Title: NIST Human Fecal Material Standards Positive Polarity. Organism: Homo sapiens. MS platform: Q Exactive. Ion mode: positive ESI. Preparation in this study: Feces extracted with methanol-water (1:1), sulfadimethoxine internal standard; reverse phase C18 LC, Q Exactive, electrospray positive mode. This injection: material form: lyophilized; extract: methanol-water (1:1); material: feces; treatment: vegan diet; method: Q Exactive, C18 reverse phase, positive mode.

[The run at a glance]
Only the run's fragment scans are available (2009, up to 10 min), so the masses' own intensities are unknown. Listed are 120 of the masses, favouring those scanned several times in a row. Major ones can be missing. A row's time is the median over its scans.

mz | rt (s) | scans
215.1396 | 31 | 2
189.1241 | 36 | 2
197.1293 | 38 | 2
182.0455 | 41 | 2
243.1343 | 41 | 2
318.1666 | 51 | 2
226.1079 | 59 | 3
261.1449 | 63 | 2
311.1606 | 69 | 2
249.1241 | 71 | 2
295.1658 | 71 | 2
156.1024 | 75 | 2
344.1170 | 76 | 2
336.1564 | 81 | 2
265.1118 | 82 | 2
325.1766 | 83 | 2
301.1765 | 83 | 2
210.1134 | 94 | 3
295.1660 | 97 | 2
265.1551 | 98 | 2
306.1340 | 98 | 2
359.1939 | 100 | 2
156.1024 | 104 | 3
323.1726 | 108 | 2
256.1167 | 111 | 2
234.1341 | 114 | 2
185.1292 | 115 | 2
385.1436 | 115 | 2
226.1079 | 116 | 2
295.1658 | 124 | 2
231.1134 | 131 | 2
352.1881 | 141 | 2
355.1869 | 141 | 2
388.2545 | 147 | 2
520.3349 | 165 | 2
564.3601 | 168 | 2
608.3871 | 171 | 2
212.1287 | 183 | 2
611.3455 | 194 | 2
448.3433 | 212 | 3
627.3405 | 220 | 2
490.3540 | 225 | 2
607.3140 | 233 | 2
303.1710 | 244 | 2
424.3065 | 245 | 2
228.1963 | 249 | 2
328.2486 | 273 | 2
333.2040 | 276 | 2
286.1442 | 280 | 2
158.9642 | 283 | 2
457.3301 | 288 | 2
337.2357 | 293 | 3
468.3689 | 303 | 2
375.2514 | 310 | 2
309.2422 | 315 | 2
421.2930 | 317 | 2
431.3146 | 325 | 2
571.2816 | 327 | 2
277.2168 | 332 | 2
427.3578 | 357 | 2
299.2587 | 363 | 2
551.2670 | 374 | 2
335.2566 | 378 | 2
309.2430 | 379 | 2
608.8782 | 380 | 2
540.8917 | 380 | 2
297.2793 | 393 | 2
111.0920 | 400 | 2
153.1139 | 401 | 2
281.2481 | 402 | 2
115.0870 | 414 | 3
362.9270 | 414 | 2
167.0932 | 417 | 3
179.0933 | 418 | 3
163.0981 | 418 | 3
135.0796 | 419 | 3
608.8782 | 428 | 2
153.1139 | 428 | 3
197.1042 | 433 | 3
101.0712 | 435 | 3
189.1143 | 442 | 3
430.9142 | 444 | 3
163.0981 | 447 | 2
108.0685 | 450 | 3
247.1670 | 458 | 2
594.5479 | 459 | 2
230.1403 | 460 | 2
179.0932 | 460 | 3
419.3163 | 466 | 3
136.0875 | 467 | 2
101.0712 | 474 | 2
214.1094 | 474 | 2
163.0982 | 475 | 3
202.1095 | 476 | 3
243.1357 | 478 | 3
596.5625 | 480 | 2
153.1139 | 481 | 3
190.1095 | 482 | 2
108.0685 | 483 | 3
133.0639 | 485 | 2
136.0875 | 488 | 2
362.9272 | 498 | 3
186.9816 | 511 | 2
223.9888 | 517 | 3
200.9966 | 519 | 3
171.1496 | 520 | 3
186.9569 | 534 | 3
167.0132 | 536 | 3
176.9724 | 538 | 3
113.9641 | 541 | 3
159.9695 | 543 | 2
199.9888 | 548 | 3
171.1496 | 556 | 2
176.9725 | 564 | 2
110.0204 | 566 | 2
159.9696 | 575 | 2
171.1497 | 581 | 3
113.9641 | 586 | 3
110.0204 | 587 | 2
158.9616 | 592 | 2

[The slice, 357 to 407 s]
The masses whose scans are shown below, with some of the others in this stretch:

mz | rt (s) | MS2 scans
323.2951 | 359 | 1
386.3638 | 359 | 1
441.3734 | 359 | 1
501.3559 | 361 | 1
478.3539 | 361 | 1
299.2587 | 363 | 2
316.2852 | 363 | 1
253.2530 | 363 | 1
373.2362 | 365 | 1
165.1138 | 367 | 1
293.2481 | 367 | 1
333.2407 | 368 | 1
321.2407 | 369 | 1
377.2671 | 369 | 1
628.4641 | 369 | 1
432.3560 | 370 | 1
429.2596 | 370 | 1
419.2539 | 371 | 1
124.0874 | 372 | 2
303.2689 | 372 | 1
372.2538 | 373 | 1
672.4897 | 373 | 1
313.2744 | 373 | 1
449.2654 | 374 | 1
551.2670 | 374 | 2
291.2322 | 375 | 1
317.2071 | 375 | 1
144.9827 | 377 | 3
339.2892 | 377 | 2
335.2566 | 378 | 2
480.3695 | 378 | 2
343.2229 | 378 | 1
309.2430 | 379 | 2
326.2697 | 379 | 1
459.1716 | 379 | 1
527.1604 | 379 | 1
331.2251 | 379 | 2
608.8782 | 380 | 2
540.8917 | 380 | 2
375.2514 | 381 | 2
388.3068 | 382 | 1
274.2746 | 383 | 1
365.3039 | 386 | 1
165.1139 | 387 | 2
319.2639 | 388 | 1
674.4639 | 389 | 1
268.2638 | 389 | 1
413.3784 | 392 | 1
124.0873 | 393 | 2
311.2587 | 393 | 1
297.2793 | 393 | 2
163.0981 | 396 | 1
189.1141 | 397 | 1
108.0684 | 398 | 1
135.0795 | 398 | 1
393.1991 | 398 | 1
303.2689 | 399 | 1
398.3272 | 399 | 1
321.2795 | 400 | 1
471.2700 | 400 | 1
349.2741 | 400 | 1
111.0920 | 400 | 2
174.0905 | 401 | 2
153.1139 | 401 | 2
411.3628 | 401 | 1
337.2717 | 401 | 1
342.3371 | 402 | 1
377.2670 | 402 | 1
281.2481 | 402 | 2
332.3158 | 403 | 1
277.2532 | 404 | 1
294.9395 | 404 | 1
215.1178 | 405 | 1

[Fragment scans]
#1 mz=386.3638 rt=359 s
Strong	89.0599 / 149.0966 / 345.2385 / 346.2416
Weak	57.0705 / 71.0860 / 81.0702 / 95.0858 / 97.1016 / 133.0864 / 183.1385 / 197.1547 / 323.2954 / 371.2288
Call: Ion formula probably C23H48NO3+. Much of the strong signal is not assigned to this ion.

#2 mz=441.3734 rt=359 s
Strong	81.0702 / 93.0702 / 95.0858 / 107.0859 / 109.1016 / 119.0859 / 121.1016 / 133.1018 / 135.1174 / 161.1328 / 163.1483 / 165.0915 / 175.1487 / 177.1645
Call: By mass alone: 163.1483 C12H19+, 161.1328 C12H17+, 135.1174 C10H15+, 133.1018 C10H13+, 121.1016 C9H13+, 119.0859 C9H11+, 109.1016 C8H13+, 107.0859 C8H11+, 95.0858 C7H11+, 93.0702 C7H9+, 81.0702 C6H9+. No confident formula. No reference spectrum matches.

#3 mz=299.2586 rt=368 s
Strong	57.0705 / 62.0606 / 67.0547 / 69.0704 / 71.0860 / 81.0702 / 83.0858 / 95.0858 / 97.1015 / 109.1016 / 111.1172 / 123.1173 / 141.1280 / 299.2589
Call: C18H35O3+; most likely C18H34O3 as [M+H]+. No structure assigned. (p = 0.83).
Peak assignments:
  m/z 57.0705 C4H9+
  m/z 67.0547 C5H7+
  m/z 69.0704 C5H9+
  m/z 71.0860 C5H11+
  m/z 81.0702 C6H9+
  m/z 83.0858 C6H11+
  m/z 95.0858 C7H11+
  m/z 97.1015 C7H13+
  m/z 109.1016 C8H13+
  m/z 111.1172 C8H15+
  m/z 123.1173 C9H15+
  m/z 141.1280 C9H17O+
  m/z 299.2589 precursor

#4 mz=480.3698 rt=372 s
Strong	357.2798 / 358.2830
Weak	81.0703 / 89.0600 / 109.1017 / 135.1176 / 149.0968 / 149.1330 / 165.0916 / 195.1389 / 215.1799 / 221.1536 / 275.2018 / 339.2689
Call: Ion formula probably C28H50NO5+. Much of the strong signal is not assigned to this ion.

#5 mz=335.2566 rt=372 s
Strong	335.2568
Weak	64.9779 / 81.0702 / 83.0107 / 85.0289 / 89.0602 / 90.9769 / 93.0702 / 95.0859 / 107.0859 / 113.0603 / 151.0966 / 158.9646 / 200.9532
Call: Ion formula probably C19H36NaO3+. This scan alone may not settle the call.

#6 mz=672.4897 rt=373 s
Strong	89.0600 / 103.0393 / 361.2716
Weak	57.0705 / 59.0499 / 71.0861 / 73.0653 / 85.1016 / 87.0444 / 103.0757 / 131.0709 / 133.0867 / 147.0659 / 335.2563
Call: Tentatively CCCCCCCCCCCCCOCCOCCOCCOCCOCCOCCOCCOCCOCCOCC(=O)O or a related isomer (C33H66O12, [M+NH4]+). (p = 0.50).
Peak assignments:
  m/z 57.0705 C4H9+
  m/z 59.0499 C3H7O+
  m/z 71.0861 C5H11+
  m/z 73.0653 C4H9O+
  m/z 85.1016 C6H13+
  m/z 87.0444 C4H7O2+
  m/z 89.0600 C4H9O2+
  m/z 103.0393 C4H7O3+
  m/z 103.0757 C5H11O2+
  m/z 131.0709 C6H11O3+
  m/z 133.0867 C6H13O3+
  m/z 147.0659 C6H11O4+

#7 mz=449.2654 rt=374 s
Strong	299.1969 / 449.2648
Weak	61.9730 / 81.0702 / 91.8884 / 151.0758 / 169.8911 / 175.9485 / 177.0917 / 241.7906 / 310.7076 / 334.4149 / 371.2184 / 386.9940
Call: Mass differences fit C6H6 to 371.2184. By mass alone: 81.0702 C6H9+. Candidate ion formulas, none certain: C24H37N2O6+ 0.32. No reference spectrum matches.

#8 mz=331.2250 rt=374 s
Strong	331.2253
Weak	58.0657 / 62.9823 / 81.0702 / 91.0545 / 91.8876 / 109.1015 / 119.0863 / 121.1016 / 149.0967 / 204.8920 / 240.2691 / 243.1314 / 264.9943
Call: The ion is C19H32NaO3+. Another ion of the same compound would help confirm this.

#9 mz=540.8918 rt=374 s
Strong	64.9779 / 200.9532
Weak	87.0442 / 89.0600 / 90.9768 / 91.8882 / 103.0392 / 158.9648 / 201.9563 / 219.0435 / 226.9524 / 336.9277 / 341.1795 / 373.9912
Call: Likely inorganic or metal-containing ion. (p = 0.80)

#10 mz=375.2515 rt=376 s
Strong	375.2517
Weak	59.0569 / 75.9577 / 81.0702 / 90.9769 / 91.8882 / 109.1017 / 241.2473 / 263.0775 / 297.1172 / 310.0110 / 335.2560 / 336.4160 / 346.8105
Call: Ion formula probably C21H36NaO4+. This scan alone may not settle the call.

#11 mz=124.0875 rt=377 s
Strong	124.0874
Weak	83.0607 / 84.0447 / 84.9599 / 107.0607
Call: Ion formula probably C6H10N3+.

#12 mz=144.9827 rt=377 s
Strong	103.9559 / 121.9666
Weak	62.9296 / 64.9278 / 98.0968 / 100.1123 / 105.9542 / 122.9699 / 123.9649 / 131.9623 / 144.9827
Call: Likely inorganic or metal-containing ion. (p = 0.80)

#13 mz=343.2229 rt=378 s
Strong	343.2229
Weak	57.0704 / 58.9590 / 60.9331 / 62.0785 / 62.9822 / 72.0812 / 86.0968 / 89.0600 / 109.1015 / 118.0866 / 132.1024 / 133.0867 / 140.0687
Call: By mass alone: 133.0867 C6H13O3+, 132.1024 C6H14NO2+, 118.0866 C5H12NO2+, 109.1015 C8H13+, 89.0600 C4H9O2+, 86.0968 C5H12N+, 72.0812 C4H10N+, 57.0704 C4H9+. Possible markers: 133.0867 (polyethylene glycol unit), 89.0600 (polyethylene glycol unit), 86.0968 (leucine or isoleucine immonium). Candidate ion formulas, none certain: C17H31N2O5+ 0.38. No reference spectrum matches.

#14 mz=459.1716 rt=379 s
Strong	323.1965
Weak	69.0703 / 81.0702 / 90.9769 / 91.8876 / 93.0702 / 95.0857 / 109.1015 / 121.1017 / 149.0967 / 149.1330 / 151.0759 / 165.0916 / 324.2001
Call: By mass alone: 165.0916 C10H13O2+, 81.0702 C6H9+. No confident formula. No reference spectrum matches.

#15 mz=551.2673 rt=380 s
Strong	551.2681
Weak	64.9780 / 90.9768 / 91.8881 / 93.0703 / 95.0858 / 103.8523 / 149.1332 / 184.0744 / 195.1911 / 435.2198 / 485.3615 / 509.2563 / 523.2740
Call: Mass differences fit CO to 523.2740, C2H2O to 509.2563. By mass alone: 149.1332 C11H17+, 95.0858 C7H11+, 93.0703 C7H9+. No confident formula. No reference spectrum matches.

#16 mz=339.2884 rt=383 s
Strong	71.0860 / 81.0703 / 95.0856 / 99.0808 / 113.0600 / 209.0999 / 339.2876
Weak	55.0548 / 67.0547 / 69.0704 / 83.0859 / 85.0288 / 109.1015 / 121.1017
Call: By mass alone: 121.1017 C9H13+, 113.0600 C6H9O2+, 109.1015 C8H13+, 99.0808 C6H11O+, 95.0856 C7H11+, 85.0288 C4H5O2+, 83.0859 C6H11+, 81.0703 C6H9+, 71.0860 C5H11+, 69.0704 C5H9+, 67.0547 C5H7+, 55.0548 C4H7+. No confident formula. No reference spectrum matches.

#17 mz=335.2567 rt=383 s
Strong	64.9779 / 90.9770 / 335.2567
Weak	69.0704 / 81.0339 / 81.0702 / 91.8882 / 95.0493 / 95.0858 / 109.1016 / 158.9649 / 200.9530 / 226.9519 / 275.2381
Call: Ion formula probably C19H36NaO3+. This scan alone may not settle the call.

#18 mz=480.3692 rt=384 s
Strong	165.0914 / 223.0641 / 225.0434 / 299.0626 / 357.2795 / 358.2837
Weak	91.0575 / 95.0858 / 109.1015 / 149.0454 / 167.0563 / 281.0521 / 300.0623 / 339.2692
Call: By mass alone: 149.0454 C5H9O5+, 109.1015 C8H13+, 95.0858 C7H11+. No confident formula. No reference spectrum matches.

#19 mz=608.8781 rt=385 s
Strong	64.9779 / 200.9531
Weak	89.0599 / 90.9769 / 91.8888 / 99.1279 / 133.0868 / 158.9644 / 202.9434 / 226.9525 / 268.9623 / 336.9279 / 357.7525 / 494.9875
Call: Likely inorganic or metal-containing ion. (p = 0.80)

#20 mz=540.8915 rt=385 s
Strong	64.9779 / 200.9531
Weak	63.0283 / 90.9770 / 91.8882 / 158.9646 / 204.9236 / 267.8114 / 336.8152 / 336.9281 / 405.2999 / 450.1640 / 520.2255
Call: Likely inorganic or metal-containing ion. (p = 0.80)

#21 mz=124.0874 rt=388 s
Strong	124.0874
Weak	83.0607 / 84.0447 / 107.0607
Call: The ion is C6H10N3+.

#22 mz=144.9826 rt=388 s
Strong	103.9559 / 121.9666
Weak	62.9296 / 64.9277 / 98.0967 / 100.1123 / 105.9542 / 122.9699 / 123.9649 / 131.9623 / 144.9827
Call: Likely inorganic or metal-containing ion. (p = 0.80)

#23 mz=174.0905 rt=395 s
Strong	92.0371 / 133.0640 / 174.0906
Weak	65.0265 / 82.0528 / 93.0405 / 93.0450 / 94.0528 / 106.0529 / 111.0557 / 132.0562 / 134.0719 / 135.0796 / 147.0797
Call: Mass differences fit HCN to 147.0797. By mass alone: 134.0719 C7H8N3+, 132.0562 C7H6N3+. No confident formula. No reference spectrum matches.

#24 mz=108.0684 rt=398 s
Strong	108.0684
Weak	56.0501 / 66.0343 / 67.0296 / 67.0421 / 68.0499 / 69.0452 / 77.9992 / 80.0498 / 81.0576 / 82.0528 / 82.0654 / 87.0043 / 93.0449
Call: Mass differences fit HCN to 81.0576. By mass alone: 93.0449 C5H5N2+, 80.0498 C5H6N+, 69.0452 C3H5N2+, 68.0499 C4H6N+, 67.0296 C3H3N2+, 66.0343 C4H4N+. No confident formula. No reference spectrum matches.

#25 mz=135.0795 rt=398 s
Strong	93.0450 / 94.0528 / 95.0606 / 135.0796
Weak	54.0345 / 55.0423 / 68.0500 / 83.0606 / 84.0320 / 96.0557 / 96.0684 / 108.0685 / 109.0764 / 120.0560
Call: Mass differences fit HCN to 108.0685. By mass alone: 120.0560 C6H6N3+, 96.0557 C4H6N3+, 95.0606 C5H7N2+, 93.0450 C5H5N2+, 68.0500 C4H6N+. No confident formula. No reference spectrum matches.

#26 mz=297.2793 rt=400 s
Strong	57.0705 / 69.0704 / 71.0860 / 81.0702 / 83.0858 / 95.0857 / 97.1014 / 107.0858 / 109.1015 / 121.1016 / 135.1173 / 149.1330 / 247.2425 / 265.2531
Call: The ion is C19H37O2+. (p = 1.00).
Peak assignments:
  m/z 57.0705 C4H9+
  m/z 69.0704 C5H9+
  m/z 71.0860 C5H11+
  m/z 81.0702 C6H9+
  m/z 83.0858 C6H11+
  m/z 95.0857 C7H11+
  m/z 97.1014 C7H13+
  m/z 107.0858 C8H11+
  m/z 109.1015 C8H13+
  m/z 121.1016 C9H13+
  m/z 135.1173 C10H15+
  m/z 149.1330 C11H17+
  m/z 247.2425 C18H31+
  m/z 265.2531 C18H33O+

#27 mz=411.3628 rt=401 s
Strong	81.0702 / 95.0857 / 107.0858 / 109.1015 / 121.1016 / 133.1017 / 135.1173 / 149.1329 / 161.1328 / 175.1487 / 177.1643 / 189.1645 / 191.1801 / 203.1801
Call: The ion is C29H47O+. (p = 1.00).
Peak assignments:
  m/z 81.0702 C6H9+
  m/z 95.0857 C7H11+
  m/z 107.0858 C8H11+
  m/z 109.1015 C8H13+
  m/z 121.1016 C9H13+
  m/z 133.1017 C10H13+
  m/z 135.1173 C10H15+
  m/z 149.1329 C11H17+
  m/z 161.1328 C12H17+
  m/z 175.1487 C13H19+
  m/z 177.1643 C13H21+
  m/z 189.1645 C14H21+
  m/z 191.1801 C14H23+
  m/z 203.1801 C15H23+

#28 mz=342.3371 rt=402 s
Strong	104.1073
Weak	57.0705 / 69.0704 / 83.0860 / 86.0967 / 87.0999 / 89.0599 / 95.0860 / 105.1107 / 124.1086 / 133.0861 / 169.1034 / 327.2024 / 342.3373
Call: C21H44NO2+; most likely C21H43NO2 as [M+H]+. No structure assigned. (p = 0.92).
Peak assignments:
  m/z 57.0705 C4H9+
  m/z 69.0704 C5H9+
  m/z 86.0967 C5H12N+
  m/z 95.0860 C7H11+
  m/z 104.1073 C5H14NO+
  m/z 342.3373 precursor

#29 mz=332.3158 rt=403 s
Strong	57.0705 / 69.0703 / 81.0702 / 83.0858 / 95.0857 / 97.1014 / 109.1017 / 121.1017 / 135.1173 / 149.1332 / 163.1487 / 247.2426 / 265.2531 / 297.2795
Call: The ion is C19H42NO3+. (p = 0.98).
Peak assignments:
  m/z 57.0705 C4H9+
  m/z 69.0703 C5H9+
  m/z 81.0702 C6H9+
  m/z 83.0858 C6H11+
  m/z 95.0857 C7H11+
  m/z 97.1014 C7H13+
  m/z 109.1017 C8H13+
  m/z 121.1017 C9H13+
  m/z 135.1173 C10H15+
  m/z 149.1332 C11H17+
  m/z 163.1487 C12H19+
  m/z 247.2426 C18H31+
  m/z 265.2531 C18H33O+
  m/z 297.2795 C19H37O2+

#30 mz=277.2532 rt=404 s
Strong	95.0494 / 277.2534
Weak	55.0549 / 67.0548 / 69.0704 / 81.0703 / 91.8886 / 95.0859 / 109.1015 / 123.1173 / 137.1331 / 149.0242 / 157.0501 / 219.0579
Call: The ion is C19H33O+. (p = 0.99).
Peak assignments:
  m/z 55.0549 C4H7+
  m/z 67.0548 C5H7+
  m/z 69.0704 C5H9+
  m/z 81.0703 C6H9+
  m/z 95.0494 C6H7O+
  m/z 95.0859 C7H11+
  m/z 109.1015 C8H13+
  m/z 123.1173 C9H15+
  m/z 137.1331 C10H17+
  m/z 277.2534 precursor

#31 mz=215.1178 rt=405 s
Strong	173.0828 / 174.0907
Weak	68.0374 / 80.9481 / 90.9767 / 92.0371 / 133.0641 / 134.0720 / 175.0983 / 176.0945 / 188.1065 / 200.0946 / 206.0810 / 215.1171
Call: Mass differences fit HCN to 188.1065. By mass alone: 173.0828 C9H9N4+. No confident formula. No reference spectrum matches.

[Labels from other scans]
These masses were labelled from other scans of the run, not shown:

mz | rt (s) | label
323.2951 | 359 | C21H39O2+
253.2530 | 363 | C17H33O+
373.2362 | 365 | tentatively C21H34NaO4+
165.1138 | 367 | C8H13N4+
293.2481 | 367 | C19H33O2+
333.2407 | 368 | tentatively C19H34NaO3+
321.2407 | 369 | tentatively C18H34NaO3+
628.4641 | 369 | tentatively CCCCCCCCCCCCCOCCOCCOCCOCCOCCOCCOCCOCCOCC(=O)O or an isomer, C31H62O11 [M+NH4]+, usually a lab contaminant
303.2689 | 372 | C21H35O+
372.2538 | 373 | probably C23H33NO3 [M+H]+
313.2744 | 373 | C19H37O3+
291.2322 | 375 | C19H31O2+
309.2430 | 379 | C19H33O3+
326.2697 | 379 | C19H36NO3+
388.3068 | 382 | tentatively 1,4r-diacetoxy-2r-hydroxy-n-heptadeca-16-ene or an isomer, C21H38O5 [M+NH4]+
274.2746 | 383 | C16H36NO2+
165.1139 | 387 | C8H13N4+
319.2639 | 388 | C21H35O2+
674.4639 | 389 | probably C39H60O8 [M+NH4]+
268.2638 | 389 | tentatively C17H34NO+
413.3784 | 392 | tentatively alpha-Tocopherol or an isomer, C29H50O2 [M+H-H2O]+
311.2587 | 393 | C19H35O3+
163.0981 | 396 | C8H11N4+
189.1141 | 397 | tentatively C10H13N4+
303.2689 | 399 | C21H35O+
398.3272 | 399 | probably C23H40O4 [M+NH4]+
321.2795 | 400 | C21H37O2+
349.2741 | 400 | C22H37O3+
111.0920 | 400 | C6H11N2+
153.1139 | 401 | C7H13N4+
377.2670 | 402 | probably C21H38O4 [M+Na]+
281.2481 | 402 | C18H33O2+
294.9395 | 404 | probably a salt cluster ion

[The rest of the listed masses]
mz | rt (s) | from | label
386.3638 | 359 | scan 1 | tentatively C23H48NO3+ (the spectrum may be mixed)
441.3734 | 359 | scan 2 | unknown
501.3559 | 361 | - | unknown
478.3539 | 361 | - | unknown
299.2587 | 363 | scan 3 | probably C18H34O3 [M+H]+
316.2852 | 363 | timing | probably [M+NH4]+ of the molecule that gives 299.2587 (C18H34O3)
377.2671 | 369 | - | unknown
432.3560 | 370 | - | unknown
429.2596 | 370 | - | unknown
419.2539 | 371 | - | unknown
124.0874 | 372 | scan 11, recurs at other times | tentatively C6H10N3+ (perhaps background, or a peak's tail)
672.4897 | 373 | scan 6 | tentatively CCCCCCCCCCCCCOCCOCCOCCOCCOCCOCCOCCOCCOCCOCC(=O)O or an isomer, C33H66O12 [M+NH4]+, usually a lab contaminant
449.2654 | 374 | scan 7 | unknown
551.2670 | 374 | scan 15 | unknown
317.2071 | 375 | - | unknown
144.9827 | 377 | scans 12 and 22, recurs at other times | probably an inorganic or metal-containing ion (perhaps background, or a peak's tail)
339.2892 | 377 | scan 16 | unknown
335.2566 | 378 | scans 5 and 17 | tentatively C19H36NaO3+
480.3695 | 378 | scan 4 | tentatively C28H50NO5+ (the spectrum may be mixed)
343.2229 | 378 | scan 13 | unknown
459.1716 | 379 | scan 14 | unknown
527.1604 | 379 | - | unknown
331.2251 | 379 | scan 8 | probably C19H32NaO3+
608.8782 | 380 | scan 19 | probably an inorganic or metal-containing ion
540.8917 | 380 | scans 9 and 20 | probably an inorganic or metal-containing ion
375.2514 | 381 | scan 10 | tentatively C21H36NaO4+
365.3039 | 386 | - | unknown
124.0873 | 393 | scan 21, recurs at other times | probably C6H10N3+ (perhaps background, or a peak's tail)
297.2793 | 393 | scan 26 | C19H37O2+
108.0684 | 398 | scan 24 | unknown
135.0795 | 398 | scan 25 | unknown
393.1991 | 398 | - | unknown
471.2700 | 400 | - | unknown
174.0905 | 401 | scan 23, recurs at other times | unknown (perhaps background, or a peak's tail)
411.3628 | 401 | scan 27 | C29H47O+
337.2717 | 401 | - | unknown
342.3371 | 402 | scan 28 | probably C21H43NO2 [M+H]+
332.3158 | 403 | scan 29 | C19H42NO3+
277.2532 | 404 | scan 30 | C19H33O+
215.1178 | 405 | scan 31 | unknown

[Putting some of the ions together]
- At 363 s, 2 masses probably come from one molecule, C18H34O3: 299.2587 [M+H]+ and 316.2852 [M+NH4]+.